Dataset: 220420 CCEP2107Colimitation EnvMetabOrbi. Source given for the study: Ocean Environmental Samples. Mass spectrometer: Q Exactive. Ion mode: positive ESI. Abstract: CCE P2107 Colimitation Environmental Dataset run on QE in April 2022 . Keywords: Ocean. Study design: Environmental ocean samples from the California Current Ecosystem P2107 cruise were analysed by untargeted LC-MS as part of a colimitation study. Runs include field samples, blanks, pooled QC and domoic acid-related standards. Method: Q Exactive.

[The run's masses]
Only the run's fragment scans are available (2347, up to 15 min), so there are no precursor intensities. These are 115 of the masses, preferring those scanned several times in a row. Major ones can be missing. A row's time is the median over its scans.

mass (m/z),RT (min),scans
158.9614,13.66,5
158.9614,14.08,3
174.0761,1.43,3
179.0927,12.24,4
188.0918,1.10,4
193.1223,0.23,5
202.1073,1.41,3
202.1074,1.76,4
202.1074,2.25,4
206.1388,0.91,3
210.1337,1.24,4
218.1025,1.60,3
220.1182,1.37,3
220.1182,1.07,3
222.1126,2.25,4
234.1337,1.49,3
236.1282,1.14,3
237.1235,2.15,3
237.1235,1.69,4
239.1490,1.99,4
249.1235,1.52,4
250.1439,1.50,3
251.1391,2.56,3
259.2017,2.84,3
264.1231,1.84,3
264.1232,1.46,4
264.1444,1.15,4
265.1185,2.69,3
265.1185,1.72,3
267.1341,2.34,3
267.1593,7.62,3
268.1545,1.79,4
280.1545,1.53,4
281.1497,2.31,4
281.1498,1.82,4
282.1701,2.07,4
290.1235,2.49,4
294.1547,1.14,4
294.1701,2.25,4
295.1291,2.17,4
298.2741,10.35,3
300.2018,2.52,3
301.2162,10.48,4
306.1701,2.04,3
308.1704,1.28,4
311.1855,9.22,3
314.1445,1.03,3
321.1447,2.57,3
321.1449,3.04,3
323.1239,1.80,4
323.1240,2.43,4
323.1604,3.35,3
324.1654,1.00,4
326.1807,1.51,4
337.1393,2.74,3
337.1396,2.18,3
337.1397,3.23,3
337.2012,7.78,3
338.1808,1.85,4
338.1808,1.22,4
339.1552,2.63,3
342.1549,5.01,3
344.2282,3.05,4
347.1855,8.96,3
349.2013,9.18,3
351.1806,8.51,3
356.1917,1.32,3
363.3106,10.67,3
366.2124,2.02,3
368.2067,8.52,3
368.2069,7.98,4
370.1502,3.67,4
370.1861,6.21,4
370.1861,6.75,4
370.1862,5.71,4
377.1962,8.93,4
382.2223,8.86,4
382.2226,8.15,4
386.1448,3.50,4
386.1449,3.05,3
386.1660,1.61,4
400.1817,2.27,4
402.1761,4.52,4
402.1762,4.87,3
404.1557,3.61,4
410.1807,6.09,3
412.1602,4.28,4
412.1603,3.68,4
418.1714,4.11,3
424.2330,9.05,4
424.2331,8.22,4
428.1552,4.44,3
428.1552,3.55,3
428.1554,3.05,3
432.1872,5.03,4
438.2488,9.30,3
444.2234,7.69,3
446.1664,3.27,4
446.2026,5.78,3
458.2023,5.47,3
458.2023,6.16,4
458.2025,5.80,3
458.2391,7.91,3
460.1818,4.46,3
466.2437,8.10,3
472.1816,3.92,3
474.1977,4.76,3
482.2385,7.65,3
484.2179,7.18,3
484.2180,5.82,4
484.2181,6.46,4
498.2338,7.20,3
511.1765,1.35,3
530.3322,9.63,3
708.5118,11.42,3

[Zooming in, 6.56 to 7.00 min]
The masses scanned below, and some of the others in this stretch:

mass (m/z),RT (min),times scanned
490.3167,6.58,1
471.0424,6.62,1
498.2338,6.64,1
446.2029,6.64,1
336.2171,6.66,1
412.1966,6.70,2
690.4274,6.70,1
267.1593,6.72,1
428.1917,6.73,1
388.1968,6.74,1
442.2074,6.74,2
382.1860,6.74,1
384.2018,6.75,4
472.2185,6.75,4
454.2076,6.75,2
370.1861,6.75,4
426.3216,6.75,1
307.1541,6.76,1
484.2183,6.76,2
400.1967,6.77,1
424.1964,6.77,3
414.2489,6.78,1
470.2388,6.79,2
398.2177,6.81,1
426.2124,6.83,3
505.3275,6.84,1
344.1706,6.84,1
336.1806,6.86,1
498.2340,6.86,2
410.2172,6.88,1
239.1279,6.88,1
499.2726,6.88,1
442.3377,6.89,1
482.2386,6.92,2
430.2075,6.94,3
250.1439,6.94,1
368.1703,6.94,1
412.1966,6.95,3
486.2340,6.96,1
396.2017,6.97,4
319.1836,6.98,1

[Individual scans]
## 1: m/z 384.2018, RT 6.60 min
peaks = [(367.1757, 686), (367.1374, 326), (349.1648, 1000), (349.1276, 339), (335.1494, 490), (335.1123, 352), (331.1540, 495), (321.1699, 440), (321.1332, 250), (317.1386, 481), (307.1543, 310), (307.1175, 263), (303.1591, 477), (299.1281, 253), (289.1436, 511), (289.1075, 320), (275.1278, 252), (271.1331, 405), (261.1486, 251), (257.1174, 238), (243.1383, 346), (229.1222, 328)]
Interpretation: Ion C19H30NO7+, likely [M+NH4]+ of C19H26O7; structure open. (p = 0.99).
Annotated peaks:
  243.1383: C16H19O2+
  257.1174: C16H17O3+
  261.1486: C16H21O3+
  271.1331: C17H19O3+
  275.1278: C16H19O4+
  289.1075: C16H17O5+
  289.1436: C17H21O4+
  299.1281: C18H19O4+
  303.1591: C18H23O4+
  307.1175: C16H19O6+
  307.1543: C17H23O5+
  317.1386: C18H21O5+
  321.1332: C17H21O6+
  321.1699: C18H25O5+
  331.1540: C19H23O5+
  335.1494: C18H23O6+
  349.1648: C19H25O6+
  367.1757: C19H27O7+

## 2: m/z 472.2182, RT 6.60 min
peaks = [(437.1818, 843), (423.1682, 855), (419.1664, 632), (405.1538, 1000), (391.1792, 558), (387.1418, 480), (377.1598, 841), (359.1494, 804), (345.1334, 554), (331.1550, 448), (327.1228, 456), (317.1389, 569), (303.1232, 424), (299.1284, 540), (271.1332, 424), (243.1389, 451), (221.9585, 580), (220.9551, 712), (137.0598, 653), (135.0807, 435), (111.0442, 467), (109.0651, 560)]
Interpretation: Ion C22H34NO10+, likely [M+NH4]+ of C22H30O10; structure open. (p = 0.94).
Annotated peaks:
  109.0651: C7H9O+
  111.0442: C6H7O2+
  135.0807: C9H11O+
  137.0598: C8H9O2+
  243.1389: C16H19O2+
  327.1228: C19H19O5+
  331.1550: C19H23O5+
  345.1334: C19H21O6+
  359.1494: C20H23O6+
  377.1598: C20H25O7+
  405.1538: C21H25O8+
  437.1818: C22H29O9+

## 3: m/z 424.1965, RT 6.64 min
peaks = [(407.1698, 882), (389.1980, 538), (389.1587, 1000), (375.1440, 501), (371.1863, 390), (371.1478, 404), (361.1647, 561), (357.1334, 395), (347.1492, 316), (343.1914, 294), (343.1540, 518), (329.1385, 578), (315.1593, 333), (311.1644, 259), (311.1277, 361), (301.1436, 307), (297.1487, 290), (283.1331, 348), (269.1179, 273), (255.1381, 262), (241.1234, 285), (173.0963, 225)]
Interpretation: Ion C21H30NO8+, likely [M+NH4]+ of C21H26O8; structure open. (p = 0.95).
Annotated peaks:
  173.0963: C12H13O+
  241.1234: C16H17O2+
  255.1381: C17H19O2+
  283.1331: C18H19O3+
  297.1487: C19H21O3+
  301.1436: C18H21O4+
  311.1277: C19H19O4+
  311.1644: C20H23O3+
  315.1593: C19H23O4+
  329.1385: C19H21O5+
  343.1540: C20H23O5+
  347.1492: C19H23O6+
  357.1334: C20H21O6+
  361.1647: C20H25O6+
  375.1440: C20H23O7+
  389.1587: C21H25O7+
  407.1698: C21H27O8+

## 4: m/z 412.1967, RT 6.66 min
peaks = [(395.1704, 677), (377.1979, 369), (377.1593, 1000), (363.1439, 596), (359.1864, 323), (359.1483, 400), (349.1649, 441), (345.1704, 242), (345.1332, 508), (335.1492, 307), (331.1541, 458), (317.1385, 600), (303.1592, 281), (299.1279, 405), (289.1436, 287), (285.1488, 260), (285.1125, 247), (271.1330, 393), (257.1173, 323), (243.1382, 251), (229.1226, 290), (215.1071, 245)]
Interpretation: Ion C20H30NO8+, likely [M+NH4]+ of C20H26O8; structure open. (p = 0.98).
Annotated peaks:
  215.1071: C14H15O2+
  229.1226: C15H17O2+
  243.1382: C16H19O2+
  271.1330: C17H19O3+
  285.1125: C17H17O4+
  285.1488: C18H21O3+
  289.1436: C17H21O4+
  299.1279: C18H19O4+
  303.1592: C18H23O4+
  317.1385: C18H21O5+
  331.1541: C19H23O5+
  335.1492: C18H23O6+
  345.1332: C19H21O6+
  349.1649: C19H25O6+
  359.1483: C20H23O6+
  363.1439: C19H23O7+
  377.1593: C20H25O7+
  395.1704: C20H27O8+

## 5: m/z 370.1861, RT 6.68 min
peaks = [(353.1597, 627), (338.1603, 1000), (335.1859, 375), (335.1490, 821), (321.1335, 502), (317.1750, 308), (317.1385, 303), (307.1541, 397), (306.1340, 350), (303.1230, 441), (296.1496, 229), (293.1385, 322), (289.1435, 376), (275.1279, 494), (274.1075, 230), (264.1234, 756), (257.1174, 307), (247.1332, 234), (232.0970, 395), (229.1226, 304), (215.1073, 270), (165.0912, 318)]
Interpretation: The ion is C18H28NO7+. (p = 1.00).
Annotated peaks:
  165.0912: C10H13O2+
  229.1226: C15H17O2+
  247.1332: C15H19O3+
  257.1174: C16H17O3+
  264.1234: C14H18NO4+
  274.1075: C15H16NO4+
  275.1279: C16H19O4+
  289.1435: C17H21O4+
  293.1385: C16H21O5+
  296.1496: C15H22NO5+
  303.1230: C17H19O5+
  306.1340: C16H20NO5+
  307.1541: C17H23O5+
  317.1385: C18H21O5+
  321.1335: C17H21O6+
  335.1490: C18H23O6+
  338.1603: C17H24NO6+
  353.1597: C18H25O7+

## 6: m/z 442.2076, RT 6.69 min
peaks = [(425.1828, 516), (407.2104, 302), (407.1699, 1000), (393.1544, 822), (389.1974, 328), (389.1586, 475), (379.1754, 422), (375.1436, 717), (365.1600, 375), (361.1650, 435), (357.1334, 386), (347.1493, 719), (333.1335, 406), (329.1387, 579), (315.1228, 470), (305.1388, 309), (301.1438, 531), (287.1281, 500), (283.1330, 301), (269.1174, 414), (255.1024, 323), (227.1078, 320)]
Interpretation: Ion C21H32NO9+, likely [M+NH4]+ of C21H28O9; structure open. (p = 0.97).
Annotated peaks:
  227.1078: C15H15O2+
  283.1330: C18H19O3+
  301.1438: C18H21O4+
  305.1388: C17H21O5+
  315.1228: C18H19O5+
  329.1387: C19H21O5+
  333.1335: C18H21O6+
  347.1493: C19H23O6+
  357.1334: C20H21O6+
  361.1650: C20H25O6+
  365.1600: C19H25O7+
  375.1436: C20H23O7+
  379.1754: C20H27O7+
  393.1544: C20H25O8+
  407.1699: C21H27O8+

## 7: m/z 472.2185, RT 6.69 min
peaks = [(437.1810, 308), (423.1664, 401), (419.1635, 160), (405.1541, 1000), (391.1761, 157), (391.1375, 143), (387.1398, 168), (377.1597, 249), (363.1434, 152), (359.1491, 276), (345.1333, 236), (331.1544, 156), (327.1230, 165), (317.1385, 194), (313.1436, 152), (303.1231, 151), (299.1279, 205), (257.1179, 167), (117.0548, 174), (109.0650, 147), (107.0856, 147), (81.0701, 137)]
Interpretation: Ion C22H34NO10+, likely [M+NH4]+ of C22H30O10; structure open. (p = 0.95).
Annotated peaks:
  81.0701: C6H9+
  107.0856: C8H11+
  109.0650: C7H9O+
  117.0548: C5H9O3+
  257.1179: C16H17O3+
  313.1436: C19H21O4+
  327.1230: C19H19O5+
  331.1544: C19H23O5+
  345.1333: C19H21O6+
  359.1491: C20H23O6+
  363.1434: C19H23O7+
  377.1597: C20H25O7+
  391.1761: C21H27O7+
  405.1541: C21H25O8+
  423.1664: C21H27O9+
  437.1810: C22H29O9+

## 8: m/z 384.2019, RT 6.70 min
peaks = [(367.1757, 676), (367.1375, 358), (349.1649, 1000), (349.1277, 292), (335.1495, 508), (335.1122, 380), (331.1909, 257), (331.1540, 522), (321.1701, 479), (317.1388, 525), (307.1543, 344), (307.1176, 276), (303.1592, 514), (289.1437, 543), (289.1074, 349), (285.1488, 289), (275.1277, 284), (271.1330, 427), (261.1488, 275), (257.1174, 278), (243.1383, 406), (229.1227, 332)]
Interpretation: Ion C19H30NO7+, likely [M+NH4]+ of C19H26O7; structure open. (p = 0.99).
Annotated peaks:
  243.1383: C16H19O2+
  257.1174: C16H17O3+
  261.1488: C16H21O3+
  271.1330: C17H19O3+
  275.1277: C16H19O4+
  285.1488: C18H21O3+
  289.1074: C16H17O5+
  289.1437: C17H21O4+
  303.1592: C18H23O4+
  307.1176: C16H19O6+
  307.1543: C17H23O5+
  317.1388: C18H21O5+
  321.1701: C18H25O5+
  331.1540: C19H23O5+
  335.1495: C18H23O6+
  349.1649: C19H25O6+
  367.1757: C19H27O7+

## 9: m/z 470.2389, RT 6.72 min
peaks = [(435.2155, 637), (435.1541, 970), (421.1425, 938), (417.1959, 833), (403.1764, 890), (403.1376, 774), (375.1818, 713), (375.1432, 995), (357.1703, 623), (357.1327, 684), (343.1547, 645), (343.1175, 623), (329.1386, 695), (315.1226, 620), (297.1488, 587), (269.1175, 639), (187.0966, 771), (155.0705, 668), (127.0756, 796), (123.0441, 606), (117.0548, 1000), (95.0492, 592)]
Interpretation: Ion C23H36NO9+, likely [M+NH4]+ of C23H32O9; structure open. (p = 0.91).
Annotated peaks:
  95.0492: C6H7O+
  117.0548: C5H9O3+
  123.0441: C7H7O2+
  127.0756: C7H11O2+
  155.0705: C8H11O3+
  187.0966: C9H15O4+
  343.1547: C20H23O5+
  357.1327: C20H21O6+
  357.1703: C21H25O5+
  375.1432: C20H23O7+
  375.1818: C21H27O6+
  403.1764: C22H27O7+

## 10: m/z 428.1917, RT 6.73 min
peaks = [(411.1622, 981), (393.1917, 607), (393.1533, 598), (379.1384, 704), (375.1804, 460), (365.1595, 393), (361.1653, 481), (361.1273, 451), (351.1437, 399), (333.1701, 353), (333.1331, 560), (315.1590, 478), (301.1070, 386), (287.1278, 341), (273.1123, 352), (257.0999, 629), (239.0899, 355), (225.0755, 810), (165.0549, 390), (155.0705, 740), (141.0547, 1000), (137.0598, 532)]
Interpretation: Ion C20H30NO9+, likely [M+NH4]+ of C20H26O9; structure open. (p = 0.97).
Annotated peaks:
  137.0598: C8H9O2+
  141.0547: C7H9O3+
  155.0705: C8H11O3+
  165.0549: C9H9O3+
  225.0755: C11H13O5+
  287.1278: C17H19O4+
  301.1070: C17H17O5+
  315.1590: C19H23O4+
  333.1331: C18H21O6+
  333.1701: C19H25O5+
  351.1437: C18H23O7+
  365.1595: C19H25O7+
  379.1384: C19H23O8+

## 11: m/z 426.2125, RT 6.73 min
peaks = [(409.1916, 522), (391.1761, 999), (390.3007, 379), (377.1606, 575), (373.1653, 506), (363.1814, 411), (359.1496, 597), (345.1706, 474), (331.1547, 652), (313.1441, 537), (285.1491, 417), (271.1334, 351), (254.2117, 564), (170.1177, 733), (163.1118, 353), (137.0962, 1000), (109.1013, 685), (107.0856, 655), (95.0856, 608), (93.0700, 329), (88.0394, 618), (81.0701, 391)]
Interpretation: The ion is C21H32NO8+. (p = 0.98).
Annotated peaks:
  81.0701: C6H9+
  93.0700: C7H9+
  95.0856: C7H11+
  107.0856: C8H11+
  109.1013: C8H13+
  137.0962: C9H13O+
  163.1118: C11H15O+
  170.1177: C9H16NO2+
  254.2117: C15H28NO2+
  285.1491: C18H21O3+
  313.1441: C19H21O4+
  331.1547: C19H23O5+
  345.1706: C20H25O5+
  359.1496: C20H23O6+
  363.1814: C20H27O6+
  373.1653: C21H25O6+
  377.1606: C20H25O7+
  391.1761: C21H27O7+

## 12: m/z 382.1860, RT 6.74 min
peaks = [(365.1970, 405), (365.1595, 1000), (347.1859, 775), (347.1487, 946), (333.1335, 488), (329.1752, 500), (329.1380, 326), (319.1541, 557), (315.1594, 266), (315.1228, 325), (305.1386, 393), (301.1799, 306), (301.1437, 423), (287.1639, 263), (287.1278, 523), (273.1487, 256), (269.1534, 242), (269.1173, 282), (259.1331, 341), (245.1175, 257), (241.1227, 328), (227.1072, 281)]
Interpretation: The ion is C19H28NO7+. (p = 0.99).
Annotated peaks:
  241.1227: C16H17O2+
  245.1175: C15H17O3+
  259.1331: C16H19O3+
  269.1173: C17H17O3+
  269.1534: C18H21O2+
  273.1487: C17H21O3+
  287.1278: C17H19O4+
  287.1639: C18H23O3+
  301.1437: C18H21O4+
  305.1386: C17H21O5+
  315.1228: C18H19O5+
  319.1541: C18H23O5+
  329.1380: C19H21O5+
  333.1335: C18H21O6+
  347.1487: C19H23O6+
  365.1595: C19H25O7+

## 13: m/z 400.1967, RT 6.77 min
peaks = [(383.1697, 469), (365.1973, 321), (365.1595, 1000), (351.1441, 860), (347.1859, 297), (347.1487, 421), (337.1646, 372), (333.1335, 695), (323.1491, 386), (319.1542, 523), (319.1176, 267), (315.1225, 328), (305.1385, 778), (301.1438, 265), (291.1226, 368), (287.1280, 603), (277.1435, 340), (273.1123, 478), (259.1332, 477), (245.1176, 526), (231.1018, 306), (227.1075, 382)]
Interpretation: Ion C19H30NO8+, likely [M+NH4]+ of C19H26O8; structure open. (p = 0.99).
Annotated peaks:
  259.1332: C16H19O3+
  273.1123: C16H17O4+
  277.1435: C16H21O4+
  287.1280: C17H19O4+
  291.1226: C16H19O5+
  301.1438: C18H21O4+
  305.1385: C17H21O5+
  315.1225: C18H19O5+
  319.1176: C17H19O6+
  319.1542: C18H23O5+
  323.1491: C17H23O6+
  333.1335: C18H21O6+
  337.1646: C18H25O6+
  347.1487: C19H23O6+
  351.1441: C18H23O7+
  365.1595: C19H25O7+
  383.1697: C19H27O8+

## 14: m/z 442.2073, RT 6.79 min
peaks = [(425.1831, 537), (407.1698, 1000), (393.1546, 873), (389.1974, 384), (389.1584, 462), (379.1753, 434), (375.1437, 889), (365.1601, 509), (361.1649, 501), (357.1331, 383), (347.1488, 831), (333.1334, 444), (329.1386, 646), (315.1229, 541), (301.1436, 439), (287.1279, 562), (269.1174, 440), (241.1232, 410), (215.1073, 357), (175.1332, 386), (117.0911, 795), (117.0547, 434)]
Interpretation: Ion C21H32NO9+, likely [M+NH4]+ of C21H28O9; structure open. (p = 0.98).
Annotated peaks:
  117.0547: C5H9O3+
  117.0911: C6H13O2+
  175.1332: C9H19O3+
  215.1073: C14H15O2+
  241.1232: C16H17O2+
  301.1436: C18H21O4+
  315.1229: C18H19O5+
  329.1386: C19H21O5+
  333.1334: C18H21O6+
  347.1488: C19H23O6+
  357.1331: C20H21O6+
  361.1649: C20H25O6+
  365.1601: C19H25O7+
  375.1437: C20H23O7+
  379.1753: C20H27O7+
  393.1546: C20H25O8+
  407.1698: C21H27O8+

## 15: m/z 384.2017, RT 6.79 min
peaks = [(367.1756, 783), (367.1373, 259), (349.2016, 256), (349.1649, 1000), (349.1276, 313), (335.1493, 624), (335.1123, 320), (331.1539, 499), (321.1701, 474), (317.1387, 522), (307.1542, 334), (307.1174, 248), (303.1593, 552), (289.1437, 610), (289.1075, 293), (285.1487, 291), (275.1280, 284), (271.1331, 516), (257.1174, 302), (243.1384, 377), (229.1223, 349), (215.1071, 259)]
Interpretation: Ion C19H30NO7+, likely [M+NH4]+ of C19H26O7; structure open. (p = 0.99).
Annotated peaks:
  243.1384: C16H19O2+
  257.1174: C16H17O3+
  271.1331: C17H19O3+
  275.1280: C16H19O4+
  285.1487: C18H21O3+
  289.1075: C16H17O5+
  289.1437: C17H21O4+
  303.1593: C18H23O4+
  307.1174: C16H19O6+
  307.1542: C17H23O5+
  317.1387: C18H21O5+
  321.1701: C18H25O5+
  331.1539: C19H23O5+
  335.1493: C18H23O6+
  349.1649: C19H25O6+
  367.1756: C19H27O7+

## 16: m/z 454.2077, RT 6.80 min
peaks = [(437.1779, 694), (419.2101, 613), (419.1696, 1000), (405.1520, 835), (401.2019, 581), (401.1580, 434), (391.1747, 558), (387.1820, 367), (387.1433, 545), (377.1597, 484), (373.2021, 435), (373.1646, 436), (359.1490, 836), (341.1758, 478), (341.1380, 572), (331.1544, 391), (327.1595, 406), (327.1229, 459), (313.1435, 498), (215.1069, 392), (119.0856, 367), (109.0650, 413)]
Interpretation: Ion C22H32NO9+, likely [M+NH4]+ of C22H28O9; structure open. (p = 0.96).
Annotated peaks:
  109.0650: C7H9O+
  119.0856: C9H11+
  215.1069: C14H15O2+
  313.1435: C19H21O4+
  327.1229: C19H19O5+
  327.1595: C20H23O4+
  331.1544: C19H23O5+
  341.1380: C20H21O5+
  341.1758: C21H25O4+
  359.1490: C20H23O6+
  373.1646: C21H25O6+
  377.1597: C20H25O7+
  387.1433: C21H23O7+
  391.1747: C21H27O7+
  419.1696: C22H27O8+

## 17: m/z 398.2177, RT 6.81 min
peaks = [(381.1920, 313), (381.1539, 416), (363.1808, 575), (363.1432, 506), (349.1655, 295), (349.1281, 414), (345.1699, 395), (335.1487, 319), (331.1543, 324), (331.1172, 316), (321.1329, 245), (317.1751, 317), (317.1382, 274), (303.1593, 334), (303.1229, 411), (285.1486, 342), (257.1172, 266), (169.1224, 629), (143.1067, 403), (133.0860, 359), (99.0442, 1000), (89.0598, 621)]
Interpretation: Ion C20H32NO7+, likely [M+NH4]+ of C20H28O7; structure open. (p = 0.96).
Annotated peaks:
  89.0598: C4H9O2+
  99.0442: C5H7O2+
  133.0860: C6H13O3+
  143.1067: C8H15O2+
  169.1224: C10H17O2+
  285.1486: C18H21O3+
  303.1229: C17H19O5+
  303.1593: C18H23O4+
  317.1382: C18H21O5+
  317.1751: C19H25O4+
  321.1329: C17H21O6+
  331.1543: C19H23O5+
  335.1487: C18H23O6+
  345.1699: C20H25O5+
  349.1655: C19H25O6+
  363.1808: C20H27O6+
  381.1920: C20H29O7+

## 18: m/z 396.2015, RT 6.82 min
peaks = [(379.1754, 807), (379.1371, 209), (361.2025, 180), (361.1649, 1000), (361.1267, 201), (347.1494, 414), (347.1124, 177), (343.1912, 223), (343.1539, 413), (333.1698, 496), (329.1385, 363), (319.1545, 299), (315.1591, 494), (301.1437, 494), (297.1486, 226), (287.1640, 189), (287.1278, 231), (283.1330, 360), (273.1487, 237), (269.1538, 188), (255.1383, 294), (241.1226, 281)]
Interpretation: Ion C20H30NO7+, likely [M+NH4]+ of C20H26O7; structure open. (p = 0.97).
Annotated peaks:
  255.1383: C17H19O2+
  269.1538: C18H21O2+
  273.1487: C17H21O3+
  283.1330: C18H19O3+
  287.1278: C17H19O4+
  287.1640: C18H23O3+
  297.1486: C19H21O3+
  301.1437: C18H21O4+
  315.1591: C19H23O4+
  319.1545: C18H23O5+
  329.1385: C19H21O5+
  333.1698: C19H25O5+
  343.1539: C20H23O5+
  347.1494: C19H23O6+
  361.1649: C20H25O6+
  379.1754: C20H27O7+

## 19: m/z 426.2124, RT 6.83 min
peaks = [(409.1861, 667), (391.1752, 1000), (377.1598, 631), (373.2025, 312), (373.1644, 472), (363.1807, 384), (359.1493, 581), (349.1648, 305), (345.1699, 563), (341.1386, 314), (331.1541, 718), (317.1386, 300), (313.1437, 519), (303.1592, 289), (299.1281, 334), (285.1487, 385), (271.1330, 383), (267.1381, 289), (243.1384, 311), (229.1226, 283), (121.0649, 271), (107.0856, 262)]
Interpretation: Ion C21H32NO8+, likely [M+NH4]+ of C21H28O8; structure open. (p = 0.95).
Annotated peaks:
  107.0856: C8H11+
  121.0649: C8H9O+
  229.1226: C15H17O2+
  243.1384: C16H19O2+
  267.1381: C18H19O2+
  285.1487: C18H21O3+
  299.1281: C18H19O4+
  303.1592: C18H23O4+
  313.1437: C19H21O4+
  317.1386: C18H21O5+
  331.1541: C19H23O5+
  341.1386: C20H21O5+
  345.1699: C20H25O5+
  349.1648: C19H25O6+
  359.1493: C20H23O6+
  363.1807: C20H27O6+
  373.1644: C21H25O6+
  377.1598: C20H25O7+
  391.1752: C21H27O7+
  409.1861: C21H29O8+

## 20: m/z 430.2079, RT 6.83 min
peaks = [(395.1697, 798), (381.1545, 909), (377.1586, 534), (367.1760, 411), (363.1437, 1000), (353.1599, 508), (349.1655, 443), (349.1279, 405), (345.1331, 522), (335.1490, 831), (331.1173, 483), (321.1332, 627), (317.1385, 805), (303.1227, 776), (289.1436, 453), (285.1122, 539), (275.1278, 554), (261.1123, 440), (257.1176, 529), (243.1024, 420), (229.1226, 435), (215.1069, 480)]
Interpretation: Ion C20H32NO9+, likely [M+NH4]+ of C20H28O9; structure open. (p = 0.96).
Annotated peaks:
  215.1069: C14H15O2+
  229.1226: C15H17O2+
  285.1122: C17H17O4+
  289.1436: C17H21O4+
  303.1227: C17H19O5+
  317.1385: C18H21O5+
  321.1332: C17H21O6+
  331.1173: C18H19O6+
  335.1490: C18H23O6+
  345.1331: C19H21O6+
  349.1279: C18H21O7+
  349.1655: C19H25O6+
  353.1599: C18H25O7+
  363.1437: C19H23O7+
  367.1760: C19H27O7+
  381.1545: C19H25O8+
  395.1697: C20H27O8+

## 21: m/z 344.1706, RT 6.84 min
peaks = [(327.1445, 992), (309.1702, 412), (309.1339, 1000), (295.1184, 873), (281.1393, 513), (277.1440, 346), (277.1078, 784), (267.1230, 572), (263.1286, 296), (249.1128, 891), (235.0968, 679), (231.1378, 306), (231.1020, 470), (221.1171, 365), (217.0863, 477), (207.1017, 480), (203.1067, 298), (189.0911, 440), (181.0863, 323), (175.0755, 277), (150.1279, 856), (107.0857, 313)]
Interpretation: The ion is C16H26NO7+. (p = 1.00).
Annotated peaks:
  107.0857: C8H11+
  150.1279: C10H16N+
  175.0755: C11H11O2+
  181.0863: C10H13O3+
  189.0911: C12H13O2+
  203.1067: C13H15O2+
  207.1017: C12H15O3+
  217.0863: C13H13O3+
  221.1171: C13H17O3+
  231.1020: C14H15O3+
  231.1378: C15H19O2+
  235.0968: C13H15O4+
  249.1128: C14H17O4+
  263.1286: C15H19O4+
  267.1230: C14H19O5+
  277.1078: C15H17O5+
  281.1393: C15H21O5+
  295.1184: C15H19O6+
  309.1339: C16H21O6+
  327.1445: C16H23O7+

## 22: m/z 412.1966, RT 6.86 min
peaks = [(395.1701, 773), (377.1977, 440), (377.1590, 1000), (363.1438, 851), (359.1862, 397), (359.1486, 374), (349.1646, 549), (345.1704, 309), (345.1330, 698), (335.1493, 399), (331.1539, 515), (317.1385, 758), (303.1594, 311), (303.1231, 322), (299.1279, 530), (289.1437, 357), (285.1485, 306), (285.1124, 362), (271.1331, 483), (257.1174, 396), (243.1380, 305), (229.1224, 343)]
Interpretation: Ion C20H30NO8+, likely [M+NH4]+ of C20H26O8; structure open. (p = 0.98).
Annotated peaks:
  229.1224: C15H17O2+
  243.1380: C16H19O2+
  271.1331: C17H19O3+
  285.1124: C17H17O4+
  285.1485: C18H21O3+
  289.1437: C17H21O4+
  299.1279: C18H19O4+
  303.1231: C17H19O5+
  303.1594: C18H23O4+
  317.1385: C18H21O5+
  331.1539: C19H23O5+
  335.1493: C18H23O6+
  345.1330: C19H21O6+
  349.1646: C19H25O6+
  359.1486: C20H23O6+
  363.1438: C19H23O7+
  377.1590: C20H25O7+
  395.1701: C20H27O8+

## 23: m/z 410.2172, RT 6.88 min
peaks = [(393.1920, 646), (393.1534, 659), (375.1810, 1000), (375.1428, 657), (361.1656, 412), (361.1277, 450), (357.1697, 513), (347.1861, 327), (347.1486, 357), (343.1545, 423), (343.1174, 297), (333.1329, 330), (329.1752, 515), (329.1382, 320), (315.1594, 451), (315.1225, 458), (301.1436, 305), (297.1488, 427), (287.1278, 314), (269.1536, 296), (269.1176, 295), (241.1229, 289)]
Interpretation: Ion C21H32NO7+, likely [M+NH4]+ of C21H28O7; structure open. (p = 0.96).
Annotated peaks:
  269.1536: C18H21O2+
  297.1488: C19H21O3+
  301.1436: C18H21O4+
  315.1225: C18H19O5+
  315.1594: C19H23O4+
  329.1382: C19H21O5+
  329.1752: C20H25O4+
  333.1329: C18H21O6+
  343.1545: C20H23O5+
  347.1486: C19H23O6+
  347.1861: C20H27O5+
  357.1697: C21H25O5+
  361.1656: C20H25O6+
  375.1810: C21H27O6+
  393.1920: C21H29O7+

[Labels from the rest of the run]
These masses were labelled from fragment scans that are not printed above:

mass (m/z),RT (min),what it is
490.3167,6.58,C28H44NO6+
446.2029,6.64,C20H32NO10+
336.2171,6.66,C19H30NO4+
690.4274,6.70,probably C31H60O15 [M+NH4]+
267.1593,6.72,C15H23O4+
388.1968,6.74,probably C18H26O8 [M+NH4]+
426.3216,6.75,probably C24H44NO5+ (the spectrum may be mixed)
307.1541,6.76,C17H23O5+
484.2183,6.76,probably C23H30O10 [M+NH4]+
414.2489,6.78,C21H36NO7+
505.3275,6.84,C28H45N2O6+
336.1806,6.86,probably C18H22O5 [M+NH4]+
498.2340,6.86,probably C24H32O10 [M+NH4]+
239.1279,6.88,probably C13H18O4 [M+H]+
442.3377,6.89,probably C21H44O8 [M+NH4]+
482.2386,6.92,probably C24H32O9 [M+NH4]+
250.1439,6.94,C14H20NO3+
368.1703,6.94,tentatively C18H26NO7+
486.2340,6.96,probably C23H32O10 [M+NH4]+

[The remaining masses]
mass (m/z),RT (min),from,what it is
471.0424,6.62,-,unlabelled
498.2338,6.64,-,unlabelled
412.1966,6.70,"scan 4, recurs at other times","probably C20H26O8 [M+NH4]+ (perhaps background, or a peak's tail)"
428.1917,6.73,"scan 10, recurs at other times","probably C20H26O9 [M+NH4]+ (perhaps background, or a peak's tail)"
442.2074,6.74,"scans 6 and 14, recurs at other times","probably C21H28O9 [M+NH4]+ (perhaps background, or a peak's tail)"
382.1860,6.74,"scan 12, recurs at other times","C19H28NO7+ (perhaps background, or a peak's tail)"
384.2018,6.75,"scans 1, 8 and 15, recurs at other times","probably C19H26O7 [M+NH4]+ (perhaps background, or a peak's tail)"
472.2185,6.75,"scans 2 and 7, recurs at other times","probably C22H30O10 [M+NH4]+ (perhaps background, or a peak's tail)"
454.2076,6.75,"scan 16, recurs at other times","probably C22H28O9 [M+NH4]+ (perhaps background, or a peak's tail)"
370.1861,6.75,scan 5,C18H28NO7+
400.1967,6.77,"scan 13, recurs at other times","probably C19H26O8 [M+NH4]+ (perhaps background, or a peak's tail)"
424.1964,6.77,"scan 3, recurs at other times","probably C21H26O8 [M+NH4]+ (perhaps background, or a peak's tail)"
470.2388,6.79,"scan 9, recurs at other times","probably C23H32O9 [M+NH4]+ (perhaps background, or a peak's tail)"
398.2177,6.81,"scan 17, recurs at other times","probably C20H28O7 [M+NH4]+ (perhaps background, or a peak's tail)"
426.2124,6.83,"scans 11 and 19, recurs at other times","probably C21H28O8 [M+NH4]+ (perhaps background, or a peak's tail)"
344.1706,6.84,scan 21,C16H26NO7+
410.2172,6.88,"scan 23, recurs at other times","probably C21H28O7 [M+NH4]+ (perhaps background, or a peak's tail)"
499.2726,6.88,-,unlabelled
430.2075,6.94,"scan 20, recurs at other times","probably C20H28O9 [M+NH4]+ (perhaps background, or a peak's tail)"
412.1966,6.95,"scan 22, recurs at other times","probably C20H26O8 [M+NH4]+ (perhaps background, or a peak's tail)"
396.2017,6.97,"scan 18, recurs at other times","probably C20H26O7 [M+NH4]+ (perhaps background, or a peak's tail)"
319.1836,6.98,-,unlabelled